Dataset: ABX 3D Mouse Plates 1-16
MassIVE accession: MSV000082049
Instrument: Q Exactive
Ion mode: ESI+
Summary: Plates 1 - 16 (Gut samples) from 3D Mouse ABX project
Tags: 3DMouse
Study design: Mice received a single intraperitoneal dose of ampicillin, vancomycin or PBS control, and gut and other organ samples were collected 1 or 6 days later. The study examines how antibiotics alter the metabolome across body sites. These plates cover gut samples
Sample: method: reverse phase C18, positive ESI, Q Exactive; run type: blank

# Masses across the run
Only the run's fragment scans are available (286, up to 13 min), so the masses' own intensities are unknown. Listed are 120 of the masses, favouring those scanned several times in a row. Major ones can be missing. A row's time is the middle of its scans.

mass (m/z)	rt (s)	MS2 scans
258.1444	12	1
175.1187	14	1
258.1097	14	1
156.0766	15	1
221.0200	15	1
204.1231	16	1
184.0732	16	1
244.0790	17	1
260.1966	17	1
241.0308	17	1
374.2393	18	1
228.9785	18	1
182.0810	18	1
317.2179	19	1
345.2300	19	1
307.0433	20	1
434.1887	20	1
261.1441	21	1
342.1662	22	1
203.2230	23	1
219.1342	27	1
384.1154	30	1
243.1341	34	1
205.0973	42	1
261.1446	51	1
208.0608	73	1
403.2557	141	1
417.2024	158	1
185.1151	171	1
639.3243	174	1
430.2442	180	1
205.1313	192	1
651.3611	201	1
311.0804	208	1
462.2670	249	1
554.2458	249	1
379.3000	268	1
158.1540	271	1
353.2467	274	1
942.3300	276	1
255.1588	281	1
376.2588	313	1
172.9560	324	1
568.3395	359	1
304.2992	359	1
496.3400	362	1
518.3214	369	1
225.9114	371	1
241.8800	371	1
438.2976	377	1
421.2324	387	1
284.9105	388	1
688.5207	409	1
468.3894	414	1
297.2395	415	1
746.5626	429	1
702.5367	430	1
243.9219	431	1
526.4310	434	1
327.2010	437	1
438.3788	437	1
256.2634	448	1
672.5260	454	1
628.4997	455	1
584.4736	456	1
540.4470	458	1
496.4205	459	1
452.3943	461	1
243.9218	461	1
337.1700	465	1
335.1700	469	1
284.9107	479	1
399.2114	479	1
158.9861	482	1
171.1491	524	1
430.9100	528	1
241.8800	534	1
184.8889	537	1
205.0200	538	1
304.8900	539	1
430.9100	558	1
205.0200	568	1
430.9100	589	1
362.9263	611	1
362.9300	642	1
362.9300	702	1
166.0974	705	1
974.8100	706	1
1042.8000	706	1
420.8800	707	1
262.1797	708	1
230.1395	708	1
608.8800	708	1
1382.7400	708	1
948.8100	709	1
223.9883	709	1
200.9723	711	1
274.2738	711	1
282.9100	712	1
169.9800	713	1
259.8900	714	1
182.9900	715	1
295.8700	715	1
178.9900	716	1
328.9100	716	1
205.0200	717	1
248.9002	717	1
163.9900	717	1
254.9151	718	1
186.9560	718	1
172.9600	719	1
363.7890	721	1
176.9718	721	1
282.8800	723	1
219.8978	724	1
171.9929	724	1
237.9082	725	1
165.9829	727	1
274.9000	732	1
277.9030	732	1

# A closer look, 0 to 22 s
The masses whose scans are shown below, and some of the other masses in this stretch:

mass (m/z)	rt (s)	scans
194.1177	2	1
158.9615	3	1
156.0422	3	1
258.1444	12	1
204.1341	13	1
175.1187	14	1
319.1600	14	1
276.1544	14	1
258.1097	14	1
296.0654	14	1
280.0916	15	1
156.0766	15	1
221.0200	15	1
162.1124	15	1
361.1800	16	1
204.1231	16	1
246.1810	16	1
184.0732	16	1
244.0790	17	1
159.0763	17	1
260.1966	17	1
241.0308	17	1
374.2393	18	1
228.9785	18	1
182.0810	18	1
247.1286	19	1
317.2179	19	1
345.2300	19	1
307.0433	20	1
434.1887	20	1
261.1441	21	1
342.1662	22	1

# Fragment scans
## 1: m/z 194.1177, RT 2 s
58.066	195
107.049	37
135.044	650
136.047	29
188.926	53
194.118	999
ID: Tentatively (4-carboxyphenyl)methyl-trimethylazanium, C[N+](C)(C)Cc1ccc(C(=O)O)cc1 (C11H16NO2, [M]+). (p = 0.57).
Peak assignments:
- 58.066 C3H8N+
- 107.049 C7H7O+
- 135.044 C8H7O2+
- 194.118 C11H16NO2+ (precursor)
Chance of each structure for C11H16NO2 [M]+:
- (4-carboxyphenyl)methyl-trimethylazanium, C[N+](C)(C)Cc1ccc(C(=O)O)cc1: 0.57
- (3-carboxyphenyl)methyl-trimethylazanium, C[N+](C)(C)Cc1cccc(C(=O)O)c1: 0.06
- other: 0.37

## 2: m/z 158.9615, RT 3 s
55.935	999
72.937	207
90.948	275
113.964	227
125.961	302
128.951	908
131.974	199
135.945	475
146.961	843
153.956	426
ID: Likely salt cluster ion. (p = 0.80)

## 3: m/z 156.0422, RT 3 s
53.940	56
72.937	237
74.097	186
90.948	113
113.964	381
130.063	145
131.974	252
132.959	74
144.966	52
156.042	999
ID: Likely inorganic or metal-containing ion. This scan alone may not settle the call. (p = 0.78)

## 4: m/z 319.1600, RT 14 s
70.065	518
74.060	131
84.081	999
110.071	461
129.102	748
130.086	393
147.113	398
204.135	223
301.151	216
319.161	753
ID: Ion formula probably C12H23N4O6+. (p = 0.71).
Peak assignments:
- 70.065 C4H8N+
- 74.060 C3H8NO+
- 84.081 C5H10N+
- 110.071 C5H8N3+
- 129.102 C6H13N2O+
- 130.086 C6H12NO2+
- 147.113 C6H15N2O2+
- 204.135 C8H18N3O3+
- 301.151 C12H21N4O5+
- 319.161 C12H23N4O6+ (precursor)
Chance of each structure for C12H22N4O6 [M+H]+:
- aspartylglycyllysine, NCCCCC(NC(=O)CNC(=O)C(N)CC(=O)O)C(=O)O: 0.47
- other: 0.53

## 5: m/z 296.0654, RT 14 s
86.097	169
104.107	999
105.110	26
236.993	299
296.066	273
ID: [M+K]+ of C8H20NO6P, probably Glycero-3-phosphocholine, C[N+](C)(C)CCOP(=O)([O-])OCC(O)CO. (p = 0.87).
Peak assignments:
- 86.097 C5H12N+
- 104.107 C5H14NO+ choline
- 236.993 C5H11KO6P+ from *CCOP(=O)([O-])OCC(O)CO
- 296.066 C8H20KNO6P+ (precursor)
Chance of each structure for C8H20NO6P [M+K]+:
- Glycero-3-phosphocholine, C[N+](C)(C)CCOP(=O)([O-])OCC(O)CO: 0.87
- other: 0.13

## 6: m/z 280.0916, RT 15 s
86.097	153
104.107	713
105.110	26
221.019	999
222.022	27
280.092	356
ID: Comes out with scan 5, and the two masses fit one molecule, C8H20NO6P, as [M+K]+ there and [M+Na]+ here. Glycero-3-phosphocholine, C[N+](C)(C)CCOP(=O)([O-])OCC(O)CO; C8H20NO6P, [M+Na]+. No standard was run. (p = 0.98).
Peak assignments:
- 86.097 C5H12N+
- 104.107 C5H14NO+ choline
- 221.019 C5H11NaO6P+ from *CCOP(=O)([O-])OCC(O)CO
- 280.092 C8H20NNaO6P+ (precursor)
Chance of each structure for C8H20NO6P [M+Na]+:
- Glycero-3-phosphocholine, C[N+](C)(C)CCOP(=O)([O-])OCC(O)CO: 0.98
- other: 0.02

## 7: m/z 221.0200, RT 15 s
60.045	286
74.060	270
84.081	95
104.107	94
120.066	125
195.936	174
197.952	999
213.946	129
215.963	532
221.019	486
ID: Composition C7H10O6P+; not identified further. Possibly formed in the source. Some main peaks are unassigned, so the spectrum may be mixed.

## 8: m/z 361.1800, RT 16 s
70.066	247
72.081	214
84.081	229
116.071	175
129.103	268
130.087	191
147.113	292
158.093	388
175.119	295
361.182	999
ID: Not annotated.

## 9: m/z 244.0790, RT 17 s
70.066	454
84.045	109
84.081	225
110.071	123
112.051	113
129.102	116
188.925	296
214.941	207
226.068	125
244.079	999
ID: Composition C8H15NNaO6+; not identified further. This scan alone may not settle the call.

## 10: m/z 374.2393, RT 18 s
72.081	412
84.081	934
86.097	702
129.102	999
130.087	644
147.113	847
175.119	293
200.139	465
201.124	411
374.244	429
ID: [M+H]+ of C16H31N5O5; a weak lead is asparagylleucyllysine, CC(C)CC(NC(=O)C(N)CC(N)=O)C(=O)NC(CCCCN)C(=O)O or something close to it. (p = 0.51).
Peak assignments:
- 72.081 C4H10N+
- 84.081 C5H10N+
- 86.097 C5H12N+
- 129.102 C6H13N2O+
- 130.087 C6H12NO2+
- 147.113 C6H15N2O2+
- 175.119 C6H15N4O2+
- 200.139 C9H18N3O2+
- 201.124 C9H17N2O3+
- 374.244 C16H32N5O5+ (precursor)
Chance of each structure for C16H31N5O5 [M+H]+:
- asparagylleucyllysine, CC(C)CC(NC(=O)C(N)CC(N)=O)C(=O)NC(CCCCN)C(=O)O: 0.21
- asparagylisoleucyllysine, CCC(C)C(NC(=O)C(N)CC(N)=O)C(=O)NC(CCCCN)C(=O)O: 0.07
- other: 0.72

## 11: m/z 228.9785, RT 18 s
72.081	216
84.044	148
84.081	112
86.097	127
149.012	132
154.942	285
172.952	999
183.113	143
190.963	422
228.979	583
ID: Likely inorganic or metal-containing ion. This scan alone may not settle the call. (p = 0.78)

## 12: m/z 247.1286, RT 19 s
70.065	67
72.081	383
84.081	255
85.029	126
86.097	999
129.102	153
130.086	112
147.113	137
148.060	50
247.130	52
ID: C10H19N2O5+; most likely C10H18N2O5 as [M+H]+. No structure assigned. (p = 0.94). Class: Carboxylic acids and derivatives.
Peak assignments:
- 70.065 C4H8N+
- 72.081 C4H10N+
- 84.081 C5H10N+
- 85.029 C4H5O2+
- 86.097 C5H12N+
- 129.102 C6H13N2O+
- 130.086 C6H12NO2+
- 147.113 C6H15N2O2+
- 148.060 C5H10NO4+
- 247.130 C10H19N2O5+ (precursor)
Chance of each structure for C10H18N2O5 [M+H]+:
- Ile-Asp, CCC(C)C(N)C(=O)NC(CC(=O)O)C(=O)O: 0.13
- Leu-Asp, CC(C)CC(N)C(=O)NC(CC(=O)O)C(=O)O: 0.11
- Asp-Ile, CCC(C)C(NC(=O)C(N)CC(=O)O)C(=O)O: 0.07
- other: 0.69

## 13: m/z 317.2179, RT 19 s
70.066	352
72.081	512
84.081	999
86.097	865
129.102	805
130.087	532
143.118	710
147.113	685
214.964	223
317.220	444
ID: C14H29N4O4+; most likely C14H28N4O4 as [M+H]+. No structure assigned. (p = 0.99).
Peak assignments:
- 70.066 C4H8N+
- 72.081 C4H10N+
- 84.081 C5H10N+
- 86.097 C5H12N+
- 129.102 C6H13N2O+
- 130.087 C6H12NO2+
- 143.118 C7H15N2O+
- 147.113 C6H15N2O2+
- 317.220 C14H29N4O4+ (precursor)
Chance of each structure for C14H28N4O4 [M+H]+:
- leucylglycyllysine, CC(C)CC(N)C(=O)NCC(=O)NC(CCCCN)C(=O)O: 0.09
- isoleucylglycyllysine, CCC(C)C(N)C(=O)NCC(=O)NC(CCCCN)C(=O)O: 0.07
- glycylisoleucyllysine, CCC(C)C(NC(=O)CN)C(=O)NC(CCCCN)C(=O)O: 0.04
- other: 0.80

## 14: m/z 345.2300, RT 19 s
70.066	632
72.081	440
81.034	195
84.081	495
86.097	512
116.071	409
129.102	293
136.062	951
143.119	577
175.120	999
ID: Unknown.

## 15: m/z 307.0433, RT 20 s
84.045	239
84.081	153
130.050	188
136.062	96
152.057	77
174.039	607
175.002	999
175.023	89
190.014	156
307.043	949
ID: [M+K]+ of C10H12N4O5, probably Inosine, O=c1nc[nH]c2c1ncn2C1OC(CO)C(O)C1O. Another ion of the same compound would help confirm this. (p = 0.76).
Peak assignments:
- 84.045 C4H6NO+
- 84.081 C5H10N+
- 130.050 C5H8NO3+
- 175.002 C5H4KN4O+
- 307.043 C10H12KN4O5+ (precursor)

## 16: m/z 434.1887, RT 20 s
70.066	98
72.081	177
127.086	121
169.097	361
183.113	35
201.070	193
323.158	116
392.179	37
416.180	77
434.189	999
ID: Ion formula probably C17H32N5O4S2+. (p = 0.64).
Peak assignments:
- 70.066 C4H8N+
- 72.081 C4H10N+
- 127.086 C6H11N2O+
- 169.097 C8H13N2O2+
- 183.113 C9H15N2O2+
- 323.158 C12H27N4O2S2+
- 392.179 C15H30N5O3S2+
- 416.180 C17H30N5O3S2+
- 434.189 C17H32N5O4S2+ (precursor)

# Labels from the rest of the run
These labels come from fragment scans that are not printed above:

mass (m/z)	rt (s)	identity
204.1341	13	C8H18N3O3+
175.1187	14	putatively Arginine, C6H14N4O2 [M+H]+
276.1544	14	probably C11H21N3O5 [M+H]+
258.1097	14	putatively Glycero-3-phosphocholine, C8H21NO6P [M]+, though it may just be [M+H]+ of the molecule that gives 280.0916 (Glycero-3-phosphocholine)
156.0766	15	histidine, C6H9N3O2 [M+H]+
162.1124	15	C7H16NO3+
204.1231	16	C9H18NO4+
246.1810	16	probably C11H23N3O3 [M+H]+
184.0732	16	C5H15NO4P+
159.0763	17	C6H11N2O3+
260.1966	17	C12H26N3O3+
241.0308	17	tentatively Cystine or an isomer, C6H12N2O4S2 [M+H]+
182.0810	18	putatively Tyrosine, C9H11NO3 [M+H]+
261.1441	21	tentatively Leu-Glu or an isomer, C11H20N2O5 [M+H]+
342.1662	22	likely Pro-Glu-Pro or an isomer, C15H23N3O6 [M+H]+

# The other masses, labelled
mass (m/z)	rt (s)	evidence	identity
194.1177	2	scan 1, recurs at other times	tentatively (4-carboxyphenyl)methyl-trimethylazanium, C11H16NO2 [M]+, usually a lab contaminant (perhaps background, or a peak's tail)
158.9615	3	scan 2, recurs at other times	probably a salt cluster ion (perhaps background, or a peak's tail)
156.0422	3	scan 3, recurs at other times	probably an inorganic or metal-containing ion (perhaps background, or a peak's tail)
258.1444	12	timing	probably [M+H-H2O]+ of the molecule that gives 276.1544 (C11H21N3O5)
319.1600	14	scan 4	tentatively C12H23N4O6+
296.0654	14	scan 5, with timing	probably [M+K]+ of the molecule that gives 280.0916 (Glycero-3-phosphocholine)
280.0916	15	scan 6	Glycero-3-phosphocholine, C8H20NO6P [M+Na]+
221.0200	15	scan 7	probably C7H10O6P+ (the spectrum may be mixed)
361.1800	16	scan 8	not assigned
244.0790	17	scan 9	probably C8H15NNaO6+
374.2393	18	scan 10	tentatively asparagylleucyllysine or an isomer, C16H31N5O5 [M+H]+
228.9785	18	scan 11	probably an inorganic or metal-containing ion
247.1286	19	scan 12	probably C10H18N2O5 [M+H]+
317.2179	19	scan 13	probably C14H28N4O4 [M+H]+
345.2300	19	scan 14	not assigned
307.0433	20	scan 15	likely Inosine, C10H12N4O5 [M+K]+
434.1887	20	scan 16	tentatively C17H32N5O4S2+

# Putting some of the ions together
- At 14 s, 2 masses probably come from one molecule, C11H21N3O5: 276.1544 [M+H]+ and 258.1444 [M+H-H2O]+.
- At 15 s, 2 masses probably come from one molecule, Glycero-3-phosphocholine (C8H20NO6P): 280.0916 [M+Na]+ and 296.0654 [M+K]+.